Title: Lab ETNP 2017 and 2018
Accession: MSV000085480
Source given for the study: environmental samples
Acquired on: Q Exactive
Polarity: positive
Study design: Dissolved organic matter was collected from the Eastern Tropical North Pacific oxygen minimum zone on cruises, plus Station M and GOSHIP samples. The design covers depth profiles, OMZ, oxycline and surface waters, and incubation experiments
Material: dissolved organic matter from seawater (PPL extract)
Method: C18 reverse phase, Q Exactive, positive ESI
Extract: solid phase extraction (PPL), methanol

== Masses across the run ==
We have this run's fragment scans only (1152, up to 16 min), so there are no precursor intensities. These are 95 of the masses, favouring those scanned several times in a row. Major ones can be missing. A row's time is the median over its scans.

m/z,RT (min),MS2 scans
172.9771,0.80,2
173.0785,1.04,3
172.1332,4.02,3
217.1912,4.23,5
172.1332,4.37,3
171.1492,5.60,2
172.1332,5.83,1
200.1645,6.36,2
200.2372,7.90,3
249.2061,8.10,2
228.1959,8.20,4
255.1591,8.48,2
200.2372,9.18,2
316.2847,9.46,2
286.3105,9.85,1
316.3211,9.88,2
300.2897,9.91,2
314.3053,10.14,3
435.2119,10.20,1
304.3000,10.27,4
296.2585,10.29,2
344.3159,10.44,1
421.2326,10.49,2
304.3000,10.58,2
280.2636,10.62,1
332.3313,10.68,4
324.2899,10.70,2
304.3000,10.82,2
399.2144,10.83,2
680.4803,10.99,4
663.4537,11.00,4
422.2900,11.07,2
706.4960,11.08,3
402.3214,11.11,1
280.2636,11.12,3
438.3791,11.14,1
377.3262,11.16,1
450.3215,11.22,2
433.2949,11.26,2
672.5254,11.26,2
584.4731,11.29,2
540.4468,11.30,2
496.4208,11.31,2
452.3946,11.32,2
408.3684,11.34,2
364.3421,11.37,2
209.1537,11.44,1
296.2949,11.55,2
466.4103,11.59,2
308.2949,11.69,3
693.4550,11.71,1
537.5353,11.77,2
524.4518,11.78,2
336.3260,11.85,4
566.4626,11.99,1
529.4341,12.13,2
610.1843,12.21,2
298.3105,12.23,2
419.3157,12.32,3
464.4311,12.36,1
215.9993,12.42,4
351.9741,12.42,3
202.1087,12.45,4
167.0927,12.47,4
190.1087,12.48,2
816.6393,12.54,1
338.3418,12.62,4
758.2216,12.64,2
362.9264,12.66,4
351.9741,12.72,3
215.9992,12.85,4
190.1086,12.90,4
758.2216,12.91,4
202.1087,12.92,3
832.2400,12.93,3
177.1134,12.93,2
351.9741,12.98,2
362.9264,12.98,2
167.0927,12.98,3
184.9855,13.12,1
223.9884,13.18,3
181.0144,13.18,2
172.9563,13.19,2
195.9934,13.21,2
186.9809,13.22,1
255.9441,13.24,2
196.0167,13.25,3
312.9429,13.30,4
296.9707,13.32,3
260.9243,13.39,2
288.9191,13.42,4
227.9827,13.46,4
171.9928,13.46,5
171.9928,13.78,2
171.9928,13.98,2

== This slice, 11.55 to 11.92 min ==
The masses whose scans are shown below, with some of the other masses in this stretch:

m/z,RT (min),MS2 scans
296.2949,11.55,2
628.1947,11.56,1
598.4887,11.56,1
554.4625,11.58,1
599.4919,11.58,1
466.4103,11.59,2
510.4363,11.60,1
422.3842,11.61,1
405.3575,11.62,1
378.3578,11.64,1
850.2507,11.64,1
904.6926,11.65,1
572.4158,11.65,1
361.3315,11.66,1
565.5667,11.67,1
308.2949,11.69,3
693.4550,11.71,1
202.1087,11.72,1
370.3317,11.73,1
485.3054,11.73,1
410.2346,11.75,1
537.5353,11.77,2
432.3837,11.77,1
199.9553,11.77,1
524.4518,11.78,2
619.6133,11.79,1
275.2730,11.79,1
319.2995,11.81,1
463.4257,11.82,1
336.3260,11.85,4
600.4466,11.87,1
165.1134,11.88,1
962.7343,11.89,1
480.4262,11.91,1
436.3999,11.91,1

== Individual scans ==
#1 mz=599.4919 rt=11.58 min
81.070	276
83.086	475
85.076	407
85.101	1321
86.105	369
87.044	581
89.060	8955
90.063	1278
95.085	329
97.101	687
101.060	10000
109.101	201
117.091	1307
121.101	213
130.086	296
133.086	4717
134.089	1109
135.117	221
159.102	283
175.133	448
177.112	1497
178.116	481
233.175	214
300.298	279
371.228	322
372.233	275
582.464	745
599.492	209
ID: [M+NH4]+ of C31H64O9; a weak lead is CCCCCCCCCCCCCCCOCCOCCOCCOCCOCCOCCOCCOCCO or something close to it. (p = 0.61) Likely class: Organooxygen compounds. The selected precursor is its M+1 isotope peak.

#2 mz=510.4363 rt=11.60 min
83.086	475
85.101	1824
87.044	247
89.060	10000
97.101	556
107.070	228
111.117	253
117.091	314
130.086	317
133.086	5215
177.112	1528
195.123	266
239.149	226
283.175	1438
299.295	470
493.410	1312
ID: [M+NH4]+ of C27H56O7; a weak lead is CCCCCCCCCCCCCCCOCCOCCOCCOCCOCCOCCO or something close to it. (p = 0.51)

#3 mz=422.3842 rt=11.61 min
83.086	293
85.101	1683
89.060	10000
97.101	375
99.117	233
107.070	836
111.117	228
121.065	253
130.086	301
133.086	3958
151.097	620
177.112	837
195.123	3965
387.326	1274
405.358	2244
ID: [M+NH4]+ of C23H48O5; a weak lead is 2-[2-[2-(2-pentadecoxyethoxy)ethoxy]ethoxy]ethanol, CCCCCCCCCCCCCCCOCCOCCOCCOCCO or something close to it. (p = 0.51) Likely class: Organooxygen compounds.

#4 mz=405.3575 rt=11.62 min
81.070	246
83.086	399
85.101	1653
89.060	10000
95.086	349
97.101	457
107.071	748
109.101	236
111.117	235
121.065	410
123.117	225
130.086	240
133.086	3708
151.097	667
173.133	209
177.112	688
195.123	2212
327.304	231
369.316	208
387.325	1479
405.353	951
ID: Elutes with scan 3, and the two masses fit one molecule, C23H48O5, as [M+NH4]+ there and [M+H]+ here. The ion is then C23H49O5+.
Ranked candidates for C23H48O5 [M+H]+:
0.44 2-[2-[2-(2-pentadecoxyethoxy)ethoxy]ethoxy]ethanol, CCCCCCCCCCCCCCCOCCOCCOCCOCCO
0.06 CC(C)CCCC(C)CCCC(C)CCOCCOCCOCCOCCO
0.50 something else

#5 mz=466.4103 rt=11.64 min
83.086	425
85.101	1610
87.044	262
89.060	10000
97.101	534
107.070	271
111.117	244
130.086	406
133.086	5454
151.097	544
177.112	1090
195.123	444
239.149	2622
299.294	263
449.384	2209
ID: [M+NH4]+ of C25H52O6; a weak lead is CCCCCCCCCCCCCCCOCCOCCOCCOCCOCCO or something close to it. (p = 0.53)

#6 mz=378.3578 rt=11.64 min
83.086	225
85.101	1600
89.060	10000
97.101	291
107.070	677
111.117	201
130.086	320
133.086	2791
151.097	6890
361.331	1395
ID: [M+NH4]+ of C21H44O4; a weak lead is 2-[2-(2-pentadecoxyethoxy)ethoxy]ethanol, CCCCCCCCCCCCCCCOCCOCCOCCO or something close to it. (p = 0.66) Likely class: Organooxygen compounds.

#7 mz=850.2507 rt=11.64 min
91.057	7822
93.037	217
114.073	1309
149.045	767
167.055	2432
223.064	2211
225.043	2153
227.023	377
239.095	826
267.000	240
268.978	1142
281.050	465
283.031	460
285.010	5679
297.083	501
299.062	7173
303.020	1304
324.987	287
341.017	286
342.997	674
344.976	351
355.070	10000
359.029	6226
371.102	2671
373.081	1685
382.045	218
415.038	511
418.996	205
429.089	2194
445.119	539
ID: Likely siloxane background ion. (p = 0.95)

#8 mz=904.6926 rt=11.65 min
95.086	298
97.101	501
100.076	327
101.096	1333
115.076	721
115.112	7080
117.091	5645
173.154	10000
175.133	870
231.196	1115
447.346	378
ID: Best ion formula, uncertain: C46H98NO15+. (p = 0.66). Likely class: Organooxygen compounds.
Ranked candidates for C46H94O15 [M+NH4]+:
0.43 CCCCOCC(C)OCC(C)OCC(C)OCC(C)OCC(C)OCC(C)OCC(C)OCC(C)OCC(C)OCC(C)OCC(C)OCC(C)OCC(C)OCC(C)O
0.09 CCCCOC(C)COC(C)COC(C)COC(C)COC(C)COC(C)COC(C)COC(C)COC(C)COC(C)COC(C)COC(C)COC(C)COC(C)CO
0.48 something else

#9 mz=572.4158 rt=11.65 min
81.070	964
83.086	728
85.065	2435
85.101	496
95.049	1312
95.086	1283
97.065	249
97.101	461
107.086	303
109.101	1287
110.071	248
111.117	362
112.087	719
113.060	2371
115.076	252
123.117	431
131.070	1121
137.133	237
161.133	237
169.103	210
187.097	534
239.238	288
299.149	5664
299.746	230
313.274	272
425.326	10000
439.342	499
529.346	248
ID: Best ion formula, uncertain: C31H58NO8+.

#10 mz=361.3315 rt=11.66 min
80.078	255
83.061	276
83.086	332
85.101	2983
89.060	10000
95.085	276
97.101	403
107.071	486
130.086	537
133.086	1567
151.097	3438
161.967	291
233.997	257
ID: Elutes with scan 6, and together they fit one molecule, C21H44O4, as [M+NH4]+ there and [M+H]+ here. [M+H]+ of C21H44O4; probably 2-[2-(2-pentadecoxyethoxy)ethoxy]ethanol, CCCCCCCCCCCCCCCOCCOCCOCCO or a near isomer. (p = 0.74)

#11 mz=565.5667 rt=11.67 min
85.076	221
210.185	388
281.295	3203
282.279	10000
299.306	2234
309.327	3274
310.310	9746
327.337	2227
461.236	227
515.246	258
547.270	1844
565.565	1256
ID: [M+H]+ of C36H72N2O2; probably N-[2-(hexadecanoylamino)ethyl]octadecanamide, CCCCCCCCCCCCCCCCCC(=O)NCCNC(=O)CCCCCCCCCCCCCCC or a near isomer. (p = 0.73) Likely class: Fatty Acyls.

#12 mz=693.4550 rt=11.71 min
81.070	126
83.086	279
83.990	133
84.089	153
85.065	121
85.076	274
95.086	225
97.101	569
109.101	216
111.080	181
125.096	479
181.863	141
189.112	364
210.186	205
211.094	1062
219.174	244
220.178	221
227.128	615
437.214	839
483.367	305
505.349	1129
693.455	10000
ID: Best ion formula, uncertain: C37H66NaO10+.

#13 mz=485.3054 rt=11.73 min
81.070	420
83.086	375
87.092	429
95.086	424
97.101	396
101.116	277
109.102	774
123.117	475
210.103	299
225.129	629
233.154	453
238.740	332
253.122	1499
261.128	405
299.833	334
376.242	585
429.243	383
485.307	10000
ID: Neutral losses: C4H8 to 429.243. Low-mass fragments fit 123.117 C9H15+, 109.102 C8H13+, 95.086 C7H11+, 87.092 C4H11N2+, 81.070 C6H9+.

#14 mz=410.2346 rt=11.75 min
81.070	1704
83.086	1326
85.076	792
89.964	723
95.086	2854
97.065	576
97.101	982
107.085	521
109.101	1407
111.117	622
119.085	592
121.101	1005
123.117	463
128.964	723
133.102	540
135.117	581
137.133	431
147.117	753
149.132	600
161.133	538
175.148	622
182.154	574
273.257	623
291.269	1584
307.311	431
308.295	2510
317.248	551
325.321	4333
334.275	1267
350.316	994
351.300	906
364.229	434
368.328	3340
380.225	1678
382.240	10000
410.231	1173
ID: Neutral losses: CO to 382.240, CH2O to 380.225. Low-mass fragments fit 121.101 C9H13+, 109.101 C8H13+, 95.086 C7H11+, 83.086 C6H11+, 81.070 C6H9+.

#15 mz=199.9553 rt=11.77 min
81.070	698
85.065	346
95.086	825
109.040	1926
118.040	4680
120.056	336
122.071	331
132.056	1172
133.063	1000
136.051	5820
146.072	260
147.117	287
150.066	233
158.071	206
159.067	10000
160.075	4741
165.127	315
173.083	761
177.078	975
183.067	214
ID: Not annotated.

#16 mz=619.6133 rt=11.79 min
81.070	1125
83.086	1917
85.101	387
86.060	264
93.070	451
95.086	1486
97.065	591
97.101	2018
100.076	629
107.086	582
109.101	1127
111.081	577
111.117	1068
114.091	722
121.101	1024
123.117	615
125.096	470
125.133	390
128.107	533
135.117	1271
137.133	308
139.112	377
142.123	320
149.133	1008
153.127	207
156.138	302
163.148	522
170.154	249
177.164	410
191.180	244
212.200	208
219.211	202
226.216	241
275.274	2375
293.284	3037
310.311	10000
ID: Composition C40H79N2O2+; not identified further. (p = 0.93)

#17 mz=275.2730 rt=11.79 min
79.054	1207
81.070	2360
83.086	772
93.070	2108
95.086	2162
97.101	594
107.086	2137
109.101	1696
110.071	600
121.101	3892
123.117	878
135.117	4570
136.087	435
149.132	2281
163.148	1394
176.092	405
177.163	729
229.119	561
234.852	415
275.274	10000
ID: Composition C20H35+; not identified further. (p = 1.00).
Ranked candidates for C20H36O [M+H-H2O]+:
0.06 icosa-9,11,14-trien-8-ol, CCCCCC=CCC=CC=CC(O)CCCCCCC
0.04 6R,7S-Epoxy-3Z,9Z-eicosadiene, CCC=CCC1OC1CC=CCCCCCCCCCC
0.90 something else

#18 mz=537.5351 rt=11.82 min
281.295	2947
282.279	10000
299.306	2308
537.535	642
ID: [M+H]+ of C34H68N2O2; probably N-[2-(hexadecanoylamino)ethyl]hexadecanamide, CCCCCCCCCCCCCCCC(=O)NCCNC(=O)CCCCCCCCCCCCCCC or a near isomer. (p = 0.73)

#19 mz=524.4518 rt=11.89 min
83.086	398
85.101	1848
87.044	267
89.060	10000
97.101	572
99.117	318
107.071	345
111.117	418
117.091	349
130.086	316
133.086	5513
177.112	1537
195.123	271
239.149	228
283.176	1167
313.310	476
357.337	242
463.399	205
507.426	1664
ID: [M+NH4]+ of C28H58O7; a weak lead is CCCCCCCCCCCCCCCCOCCOCCOCCOCCOCCOCCO or something close to it. (p = 0.57) Likely class: Organooxygen compounds.

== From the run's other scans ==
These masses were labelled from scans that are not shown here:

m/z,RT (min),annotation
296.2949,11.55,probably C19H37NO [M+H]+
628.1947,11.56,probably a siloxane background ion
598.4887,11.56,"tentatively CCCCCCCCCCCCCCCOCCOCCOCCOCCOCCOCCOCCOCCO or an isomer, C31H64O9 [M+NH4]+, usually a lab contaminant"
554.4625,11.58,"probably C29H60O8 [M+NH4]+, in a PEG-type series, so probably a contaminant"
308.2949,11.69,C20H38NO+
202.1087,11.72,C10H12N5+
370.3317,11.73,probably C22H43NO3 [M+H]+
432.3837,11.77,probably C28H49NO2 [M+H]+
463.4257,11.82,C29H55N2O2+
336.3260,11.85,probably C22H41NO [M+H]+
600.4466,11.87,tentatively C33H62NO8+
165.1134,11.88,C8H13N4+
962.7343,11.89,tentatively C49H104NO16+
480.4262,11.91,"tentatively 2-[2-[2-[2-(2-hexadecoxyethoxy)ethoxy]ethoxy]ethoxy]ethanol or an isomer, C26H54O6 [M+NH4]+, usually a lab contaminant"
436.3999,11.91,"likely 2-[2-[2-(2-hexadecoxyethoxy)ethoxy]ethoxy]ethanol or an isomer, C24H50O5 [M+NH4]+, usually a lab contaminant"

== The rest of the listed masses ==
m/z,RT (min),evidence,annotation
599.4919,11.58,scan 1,perhaps an isotope peak of C31H68NO9+
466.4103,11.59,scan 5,"tentatively CCCCCCCCCCCCCCCOCCOCCOCCOCCOCCO or an isomer, C25H52O6 [M+NH4]+, usually a lab contaminant"
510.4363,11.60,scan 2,"tentatively CCCCCCCCCCCCCCCOCCOCCOCCOCCOCCOCCO or an isomer, C27H56O7 [M+NH4]+, usually a lab contaminant"
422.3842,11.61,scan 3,"tentatively 2-[2-[2-(2-pentadecoxyethoxy)ethoxy]ethoxy]ethanol or an isomer, C23H48O5 [M+NH4]+, usually a lab contaminant"
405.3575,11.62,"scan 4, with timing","probably [M+H]+ of the molecule that gives 422.3842 (C23H48O5), usually a lab contaminant"
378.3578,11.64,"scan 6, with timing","probably [M+NH4]+ of the molecule that gives 361.3315 (likely 2-[2-(2-pentadecoxyethoxy)ethoxy]ethanol or an isomer), usually a lab contaminant"
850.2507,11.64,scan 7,probably a siloxane background ion
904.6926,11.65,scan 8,tentatively C46H98NO15+
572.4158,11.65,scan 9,tentatively C31H58NO8+
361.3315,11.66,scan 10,"likely 2-[2-(2-pentadecoxyethoxy)ethoxy]ethanol or an isomer, C21H44O4 [M+H]+, usually a lab contaminant"
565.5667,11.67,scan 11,"likely N-[2-(hexadecanoylamino)ethyl]octadecanamide or an isomer, C36H72N2O2 [M+H]+, usually a lab contaminant"
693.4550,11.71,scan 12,tentatively C37H66NaO10+
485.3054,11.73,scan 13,unlabelled
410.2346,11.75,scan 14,unlabelled
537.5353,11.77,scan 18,"likely N-[2-(hexadecanoylamino)ethyl]hexadecanamide or an isomer, C34H68N2O2 [M+H]+, usually a lab contaminant"
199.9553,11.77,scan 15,unlabelled
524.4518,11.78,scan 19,"tentatively CCCCCCCCCCCCCCCCOCCOCCOCCOCCOCCOCCO or an isomer, C28H58O7 [M+NH4]+, usually a lab contaminant"
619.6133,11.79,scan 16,C40H79N2O2+
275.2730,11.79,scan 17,C20H35+
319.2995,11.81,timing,probably [M+H-NH3]+ of the molecule that gives 336.3260 (C22H41NO)

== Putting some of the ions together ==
- At 11.61 min, 2 masses probably come from one molecule, tentatively 2-[2-[2-(2-pentadecoxyethoxy)ethoxy]ethoxy]ethanol or an isomer (C23H48O5), usually a lab contaminant: 422.3842 [M+NH4]+ and 405.3575 [M+H]+.
- At 11.66 min, 2 masses probably come from one molecule, likely 2-[2-(2-pentadecoxyethoxy)ethoxy]ethanol or an isomer (C21H44O4), usually a lab contaminant: 361.3315 [M+H]+ and 378.3578 [M+NH4]+.
- At 11.85 min, 2 masses probably come from one molecule, C22H41NO: 336.3260 [M+H]+ and 319.2995 [M+H-NH3]+.